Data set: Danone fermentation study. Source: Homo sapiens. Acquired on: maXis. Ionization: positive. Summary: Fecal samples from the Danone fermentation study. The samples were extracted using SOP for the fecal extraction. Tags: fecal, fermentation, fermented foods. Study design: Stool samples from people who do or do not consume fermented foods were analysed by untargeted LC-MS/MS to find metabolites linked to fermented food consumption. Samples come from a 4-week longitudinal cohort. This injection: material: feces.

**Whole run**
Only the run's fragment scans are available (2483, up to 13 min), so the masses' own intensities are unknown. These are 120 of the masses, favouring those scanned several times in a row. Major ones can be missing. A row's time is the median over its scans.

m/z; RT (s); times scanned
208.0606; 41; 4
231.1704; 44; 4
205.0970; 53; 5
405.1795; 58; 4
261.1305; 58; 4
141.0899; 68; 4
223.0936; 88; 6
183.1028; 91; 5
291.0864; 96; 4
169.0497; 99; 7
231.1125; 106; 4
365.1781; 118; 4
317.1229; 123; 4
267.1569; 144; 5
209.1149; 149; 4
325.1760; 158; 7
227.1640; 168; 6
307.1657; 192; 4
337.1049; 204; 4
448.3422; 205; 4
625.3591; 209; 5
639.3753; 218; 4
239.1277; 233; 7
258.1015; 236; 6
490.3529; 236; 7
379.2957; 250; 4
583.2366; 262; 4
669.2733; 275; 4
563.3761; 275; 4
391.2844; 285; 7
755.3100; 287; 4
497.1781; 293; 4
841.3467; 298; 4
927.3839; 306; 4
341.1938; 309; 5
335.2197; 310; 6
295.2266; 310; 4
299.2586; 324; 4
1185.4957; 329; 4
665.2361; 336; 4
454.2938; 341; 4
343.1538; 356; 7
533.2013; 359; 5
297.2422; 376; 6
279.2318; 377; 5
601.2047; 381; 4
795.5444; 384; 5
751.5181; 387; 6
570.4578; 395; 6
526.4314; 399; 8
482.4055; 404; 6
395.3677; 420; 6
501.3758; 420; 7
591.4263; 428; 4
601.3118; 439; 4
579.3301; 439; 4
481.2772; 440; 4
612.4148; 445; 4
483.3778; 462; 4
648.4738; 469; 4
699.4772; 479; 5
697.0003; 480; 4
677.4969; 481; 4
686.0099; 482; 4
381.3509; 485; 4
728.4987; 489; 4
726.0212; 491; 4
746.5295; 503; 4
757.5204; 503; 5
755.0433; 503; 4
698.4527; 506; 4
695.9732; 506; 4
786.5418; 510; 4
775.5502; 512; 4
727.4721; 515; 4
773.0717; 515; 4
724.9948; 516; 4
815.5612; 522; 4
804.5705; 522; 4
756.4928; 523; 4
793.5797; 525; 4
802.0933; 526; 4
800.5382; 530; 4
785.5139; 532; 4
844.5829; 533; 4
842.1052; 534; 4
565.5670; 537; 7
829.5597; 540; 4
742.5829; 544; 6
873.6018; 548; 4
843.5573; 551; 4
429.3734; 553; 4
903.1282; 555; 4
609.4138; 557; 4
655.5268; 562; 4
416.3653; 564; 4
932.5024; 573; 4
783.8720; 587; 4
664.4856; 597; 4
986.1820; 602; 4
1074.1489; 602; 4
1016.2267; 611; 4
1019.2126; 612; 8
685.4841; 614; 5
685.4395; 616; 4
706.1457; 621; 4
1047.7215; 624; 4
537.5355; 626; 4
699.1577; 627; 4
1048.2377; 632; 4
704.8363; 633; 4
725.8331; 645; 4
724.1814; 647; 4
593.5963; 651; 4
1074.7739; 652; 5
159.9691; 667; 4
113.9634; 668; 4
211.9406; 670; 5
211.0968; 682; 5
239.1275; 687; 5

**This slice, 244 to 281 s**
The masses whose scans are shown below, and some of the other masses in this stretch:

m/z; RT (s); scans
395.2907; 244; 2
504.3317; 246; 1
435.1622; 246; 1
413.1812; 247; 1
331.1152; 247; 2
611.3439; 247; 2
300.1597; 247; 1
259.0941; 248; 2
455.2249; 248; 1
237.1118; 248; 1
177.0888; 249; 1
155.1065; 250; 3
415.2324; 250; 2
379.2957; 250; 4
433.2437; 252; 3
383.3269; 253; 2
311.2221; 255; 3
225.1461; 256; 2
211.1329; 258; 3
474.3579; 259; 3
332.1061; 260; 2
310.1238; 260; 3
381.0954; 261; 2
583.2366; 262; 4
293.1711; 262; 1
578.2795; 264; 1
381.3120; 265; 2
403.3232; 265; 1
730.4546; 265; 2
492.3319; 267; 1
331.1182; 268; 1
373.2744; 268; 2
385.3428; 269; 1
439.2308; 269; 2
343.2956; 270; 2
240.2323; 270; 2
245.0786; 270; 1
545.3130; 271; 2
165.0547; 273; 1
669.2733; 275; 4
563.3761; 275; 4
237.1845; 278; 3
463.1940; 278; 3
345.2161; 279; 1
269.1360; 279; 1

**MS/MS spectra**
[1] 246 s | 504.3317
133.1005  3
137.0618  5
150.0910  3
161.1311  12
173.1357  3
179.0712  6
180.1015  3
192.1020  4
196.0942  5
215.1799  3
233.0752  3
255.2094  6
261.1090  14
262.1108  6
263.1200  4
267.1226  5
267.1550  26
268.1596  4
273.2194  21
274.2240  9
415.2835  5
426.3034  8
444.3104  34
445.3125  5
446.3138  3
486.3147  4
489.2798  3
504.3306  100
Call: Ion formula C29H46NO6+; adduct and structure open.

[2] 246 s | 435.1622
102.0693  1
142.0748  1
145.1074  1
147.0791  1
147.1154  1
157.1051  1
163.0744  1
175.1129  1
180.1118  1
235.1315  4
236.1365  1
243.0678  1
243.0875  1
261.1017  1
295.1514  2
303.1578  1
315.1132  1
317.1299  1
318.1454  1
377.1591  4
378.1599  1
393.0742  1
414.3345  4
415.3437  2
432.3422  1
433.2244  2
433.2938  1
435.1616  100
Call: Tentative composition C20H28NaO9+.

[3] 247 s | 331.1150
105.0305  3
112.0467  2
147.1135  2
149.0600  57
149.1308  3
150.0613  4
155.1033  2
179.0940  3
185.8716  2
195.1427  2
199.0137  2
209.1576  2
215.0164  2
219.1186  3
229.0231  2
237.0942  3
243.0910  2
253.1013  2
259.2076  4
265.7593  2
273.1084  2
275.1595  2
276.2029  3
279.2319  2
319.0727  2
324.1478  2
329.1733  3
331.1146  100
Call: Tentative composition C16H20NaO6+.
Assigned peaks: 331.1146 C16H20NaO6+ (precursor); 149.0600 C9H9O2+; 105.0305 C5H6NaO+

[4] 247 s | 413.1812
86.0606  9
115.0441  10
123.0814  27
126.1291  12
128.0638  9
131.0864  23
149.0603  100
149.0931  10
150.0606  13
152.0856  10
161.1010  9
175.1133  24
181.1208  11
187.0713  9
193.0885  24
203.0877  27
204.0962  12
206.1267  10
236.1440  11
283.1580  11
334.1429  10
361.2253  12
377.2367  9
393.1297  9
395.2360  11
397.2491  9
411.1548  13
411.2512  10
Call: Tentative composition C21H25N4O5+. This scan alone may not settle the call.

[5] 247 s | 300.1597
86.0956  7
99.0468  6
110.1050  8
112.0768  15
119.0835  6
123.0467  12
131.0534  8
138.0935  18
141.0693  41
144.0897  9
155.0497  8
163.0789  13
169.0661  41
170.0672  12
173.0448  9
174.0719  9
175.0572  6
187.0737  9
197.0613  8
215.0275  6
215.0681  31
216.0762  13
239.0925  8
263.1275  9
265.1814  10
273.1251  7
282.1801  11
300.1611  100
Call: Fragments with one fitting formula: 141.0693 C11H9+, 86.0956 C5H12N+. Possible markers: 86.0956 (leucine or isoleucine immonium).

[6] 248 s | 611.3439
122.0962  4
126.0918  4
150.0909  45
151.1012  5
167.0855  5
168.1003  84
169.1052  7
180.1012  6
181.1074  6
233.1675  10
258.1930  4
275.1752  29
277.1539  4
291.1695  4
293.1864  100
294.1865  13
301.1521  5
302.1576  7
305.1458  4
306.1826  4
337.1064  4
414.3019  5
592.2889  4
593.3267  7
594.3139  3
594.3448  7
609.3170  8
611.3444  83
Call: Ion C33H47N4O7+, likely [M+H]+ of C33H46N4O7; structure open. This scan alone may not settle the call.
Assigned peaks: 611.3444 C33H47N4O7+ (precursor); 293.1864 C16H25N2O3+; 277.1539 C15H21N2O3+; 275.1752 C16H23N2O2+; 180.1012 C10H14NO2+; 168.1003 C7H12N4O+•; 167.0855 C13H11+; 150.0909 C9H12NO+; 126.0918 C7H12NO+; 122.0962 C8H12N+

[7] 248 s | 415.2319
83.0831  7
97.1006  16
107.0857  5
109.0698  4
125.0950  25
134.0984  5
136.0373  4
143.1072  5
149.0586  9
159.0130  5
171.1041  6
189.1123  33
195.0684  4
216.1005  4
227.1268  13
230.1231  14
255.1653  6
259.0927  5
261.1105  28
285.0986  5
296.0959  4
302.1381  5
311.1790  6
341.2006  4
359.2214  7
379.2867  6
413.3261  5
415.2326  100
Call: Ion formula C21H35O8+; adduct and structure open. This scan alone may not settle the call.

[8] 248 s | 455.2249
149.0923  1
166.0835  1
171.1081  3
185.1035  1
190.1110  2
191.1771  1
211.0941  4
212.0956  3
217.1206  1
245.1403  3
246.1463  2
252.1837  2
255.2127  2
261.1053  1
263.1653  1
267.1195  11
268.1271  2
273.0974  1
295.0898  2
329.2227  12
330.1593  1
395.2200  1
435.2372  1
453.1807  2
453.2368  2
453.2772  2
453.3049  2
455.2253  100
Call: Ion formula C21H36NaO9+; adduct and structure open. This ion alone may not settle the call.

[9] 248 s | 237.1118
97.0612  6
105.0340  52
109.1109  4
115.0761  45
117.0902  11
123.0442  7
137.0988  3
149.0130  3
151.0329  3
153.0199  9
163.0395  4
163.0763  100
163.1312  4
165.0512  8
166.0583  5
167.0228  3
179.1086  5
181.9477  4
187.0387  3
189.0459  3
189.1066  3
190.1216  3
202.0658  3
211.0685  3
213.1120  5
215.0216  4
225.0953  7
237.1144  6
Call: Ion C13H17O4+, likely [M+H]+ of C13H16O4; structure open. This scan alone may not settle the call.
Assigned peaks: 237.1144 C13H17O4+ (precursor); 163.0395 C9H7O3+ loss of C4H10O; 123.0442 C7H7O2+; 117.0902 C6H13O2+; 115.0761 C6H11O2+; 105.0340 C7H5O+

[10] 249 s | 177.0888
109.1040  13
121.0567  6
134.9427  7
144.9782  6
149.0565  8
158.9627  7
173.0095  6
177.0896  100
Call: Tentative composition C9H14NaO2+. This ion alone may not settle the call.

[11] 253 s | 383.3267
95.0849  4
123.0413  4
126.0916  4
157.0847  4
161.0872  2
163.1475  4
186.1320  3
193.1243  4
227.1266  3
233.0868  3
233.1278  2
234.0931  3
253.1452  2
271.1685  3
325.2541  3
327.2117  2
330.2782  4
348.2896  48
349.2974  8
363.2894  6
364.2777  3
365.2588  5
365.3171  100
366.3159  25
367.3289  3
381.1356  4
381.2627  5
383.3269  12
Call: Ion C22H43N2O3+, likely [M+H]+ of C22H42N2O3; structure open.
Assigned peaks: 383.3269 C22H43N2O3+ (precursor); 365.3171 C22H41N2O2+ loss of H2O; 348.2896 C22H38NO2+ loss of H2O + NH3; 330.2782 C22H36NO+ loss of 2 H2O + NH3; 126.0916 C7H12NO+

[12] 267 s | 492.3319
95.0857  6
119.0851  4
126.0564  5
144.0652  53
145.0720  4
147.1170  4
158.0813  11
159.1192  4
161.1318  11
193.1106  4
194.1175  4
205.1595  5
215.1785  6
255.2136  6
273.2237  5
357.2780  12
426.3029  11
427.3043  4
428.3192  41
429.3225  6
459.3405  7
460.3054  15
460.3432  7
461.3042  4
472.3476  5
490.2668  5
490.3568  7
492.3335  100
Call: Ion formula C28H46NO6+; adduct and structure open.
Assigned peaks: 492.3335 C28H46NO6+ (precursor); 460.3054 C27H42NO5+ loss of CH4O; 357.2780 C24H37O2+; 215.1785 C16H23+; 194.1175 C11H16NO2+; 161.1318 C12H17+; 158.0813 C7H12NO3+; 147.1170 C11H15+; 144.0652 C6H10NO3+; 119.0851 C9H11+; 95.0857 C7H11+

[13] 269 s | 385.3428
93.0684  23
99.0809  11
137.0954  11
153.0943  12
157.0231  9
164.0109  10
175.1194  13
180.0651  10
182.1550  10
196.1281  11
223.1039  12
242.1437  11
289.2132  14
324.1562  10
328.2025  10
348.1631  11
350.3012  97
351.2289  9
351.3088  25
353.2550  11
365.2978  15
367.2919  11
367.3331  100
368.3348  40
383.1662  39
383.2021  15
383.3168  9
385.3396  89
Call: Fragments with one fitting formula: 99.0809 C6H11O+.

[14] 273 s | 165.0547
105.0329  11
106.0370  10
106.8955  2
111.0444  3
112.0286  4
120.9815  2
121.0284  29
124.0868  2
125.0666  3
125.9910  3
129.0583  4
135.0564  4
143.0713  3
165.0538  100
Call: Ion formula C9H9O3+; adduct and structure open.
Assigned peaks: 165.0538 C9H9O3+ (precursor); 121.0284 C7H5O2+ loss of C2H4O; 111.0444 C6H7O2+ loss of C3H2O; 105.0329 C7H5O+ loss of C2H4O2

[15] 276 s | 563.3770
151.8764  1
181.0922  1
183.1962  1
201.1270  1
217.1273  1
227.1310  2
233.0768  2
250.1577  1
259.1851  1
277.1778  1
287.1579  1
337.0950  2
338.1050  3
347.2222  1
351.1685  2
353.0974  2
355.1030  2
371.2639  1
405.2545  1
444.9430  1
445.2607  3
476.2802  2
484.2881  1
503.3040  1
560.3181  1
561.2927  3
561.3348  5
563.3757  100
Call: Ion formula C27H56NaO10+; adduct and structure open. This ion alone may not settle the call.

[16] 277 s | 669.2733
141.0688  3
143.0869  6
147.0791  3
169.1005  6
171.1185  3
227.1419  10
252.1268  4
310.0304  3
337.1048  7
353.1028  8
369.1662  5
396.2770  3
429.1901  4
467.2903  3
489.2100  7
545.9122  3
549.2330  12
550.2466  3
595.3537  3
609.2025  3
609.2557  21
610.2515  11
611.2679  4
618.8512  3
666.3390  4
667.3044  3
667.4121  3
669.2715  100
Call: Tentative composition C30H46NaO15+. This scan alone may not settle the call.

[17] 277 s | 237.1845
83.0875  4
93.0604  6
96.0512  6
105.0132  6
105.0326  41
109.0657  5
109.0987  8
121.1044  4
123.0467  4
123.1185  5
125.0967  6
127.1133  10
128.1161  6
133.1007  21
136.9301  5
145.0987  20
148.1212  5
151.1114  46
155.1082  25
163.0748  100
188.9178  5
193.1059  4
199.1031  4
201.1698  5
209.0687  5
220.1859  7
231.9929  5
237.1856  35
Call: Tentative composition C15H25O2+.

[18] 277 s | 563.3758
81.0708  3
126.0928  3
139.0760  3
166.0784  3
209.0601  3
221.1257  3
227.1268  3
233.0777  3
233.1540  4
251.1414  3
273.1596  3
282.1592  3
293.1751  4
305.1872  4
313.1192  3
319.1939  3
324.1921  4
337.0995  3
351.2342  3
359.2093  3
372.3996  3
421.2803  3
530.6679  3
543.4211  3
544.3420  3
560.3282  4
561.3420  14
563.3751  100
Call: Ion formula C27H56NaO10+; adduct and structure open. This ion alone may not settle the call.

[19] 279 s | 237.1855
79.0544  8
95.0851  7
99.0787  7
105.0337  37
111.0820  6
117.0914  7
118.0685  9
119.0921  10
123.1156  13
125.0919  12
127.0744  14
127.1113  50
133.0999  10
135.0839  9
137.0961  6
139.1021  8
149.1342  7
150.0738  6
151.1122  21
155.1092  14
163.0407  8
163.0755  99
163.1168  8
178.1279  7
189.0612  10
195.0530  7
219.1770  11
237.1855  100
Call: Tentative composition C15H25O2+.

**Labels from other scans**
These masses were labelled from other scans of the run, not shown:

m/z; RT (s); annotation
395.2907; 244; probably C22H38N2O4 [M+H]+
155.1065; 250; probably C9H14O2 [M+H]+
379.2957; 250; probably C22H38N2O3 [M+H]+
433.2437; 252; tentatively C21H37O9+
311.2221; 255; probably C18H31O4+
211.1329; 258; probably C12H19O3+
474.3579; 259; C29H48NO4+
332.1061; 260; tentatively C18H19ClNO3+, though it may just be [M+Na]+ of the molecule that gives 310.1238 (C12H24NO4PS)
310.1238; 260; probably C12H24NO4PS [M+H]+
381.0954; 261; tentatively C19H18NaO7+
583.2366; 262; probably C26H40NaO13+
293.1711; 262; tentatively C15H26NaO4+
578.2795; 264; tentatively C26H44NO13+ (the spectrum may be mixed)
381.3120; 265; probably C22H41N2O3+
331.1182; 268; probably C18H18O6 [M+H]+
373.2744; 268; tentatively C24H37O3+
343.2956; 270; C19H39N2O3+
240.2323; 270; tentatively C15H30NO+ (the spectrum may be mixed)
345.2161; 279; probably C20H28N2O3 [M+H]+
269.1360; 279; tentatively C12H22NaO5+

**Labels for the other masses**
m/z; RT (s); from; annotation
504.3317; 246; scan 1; probably C29H46NO6+
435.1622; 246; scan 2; tentatively C20H28NaO9+
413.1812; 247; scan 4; tentatively C21H25N4O5+
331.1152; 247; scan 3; tentatively C16H20NaO6+
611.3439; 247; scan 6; probably C33H46N4O7 [M+H]+
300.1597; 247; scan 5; unlabelled
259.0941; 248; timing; probably [M+Na]+ of the molecule that gives 237.1118 (C13H16O4)
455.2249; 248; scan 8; probably C21H36NaO9+
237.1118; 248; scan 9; probably C13H16O4 [M+H]+
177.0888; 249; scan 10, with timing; probably [M+Na]+ of the molecule that gives 155.1065 (C9H14O2)
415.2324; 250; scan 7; probably C21H35O8+
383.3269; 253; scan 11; probably C22H42N2O3 [M+H]+
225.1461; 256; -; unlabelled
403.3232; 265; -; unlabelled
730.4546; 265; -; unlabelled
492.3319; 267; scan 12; C28H46NO6+
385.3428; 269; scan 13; unlabelled
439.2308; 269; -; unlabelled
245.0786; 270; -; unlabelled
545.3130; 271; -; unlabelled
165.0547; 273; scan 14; C9H9O3+
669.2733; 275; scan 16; tentatively C30H46NaO15+
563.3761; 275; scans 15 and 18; probably C27H56NaO10+
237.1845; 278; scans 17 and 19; tentatively C15H25O2+
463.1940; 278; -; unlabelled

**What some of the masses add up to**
- At 248 s, 2 masses probably come from one molecule, C13H16O4: 237.1118 [M+H]+ and 259.0941 [M+Na]+.
- At 250 s, 2 masses probably come from one molecule, C9H14O2: 155.1065 [M+H]+ and 177.0888 [M+Na]+.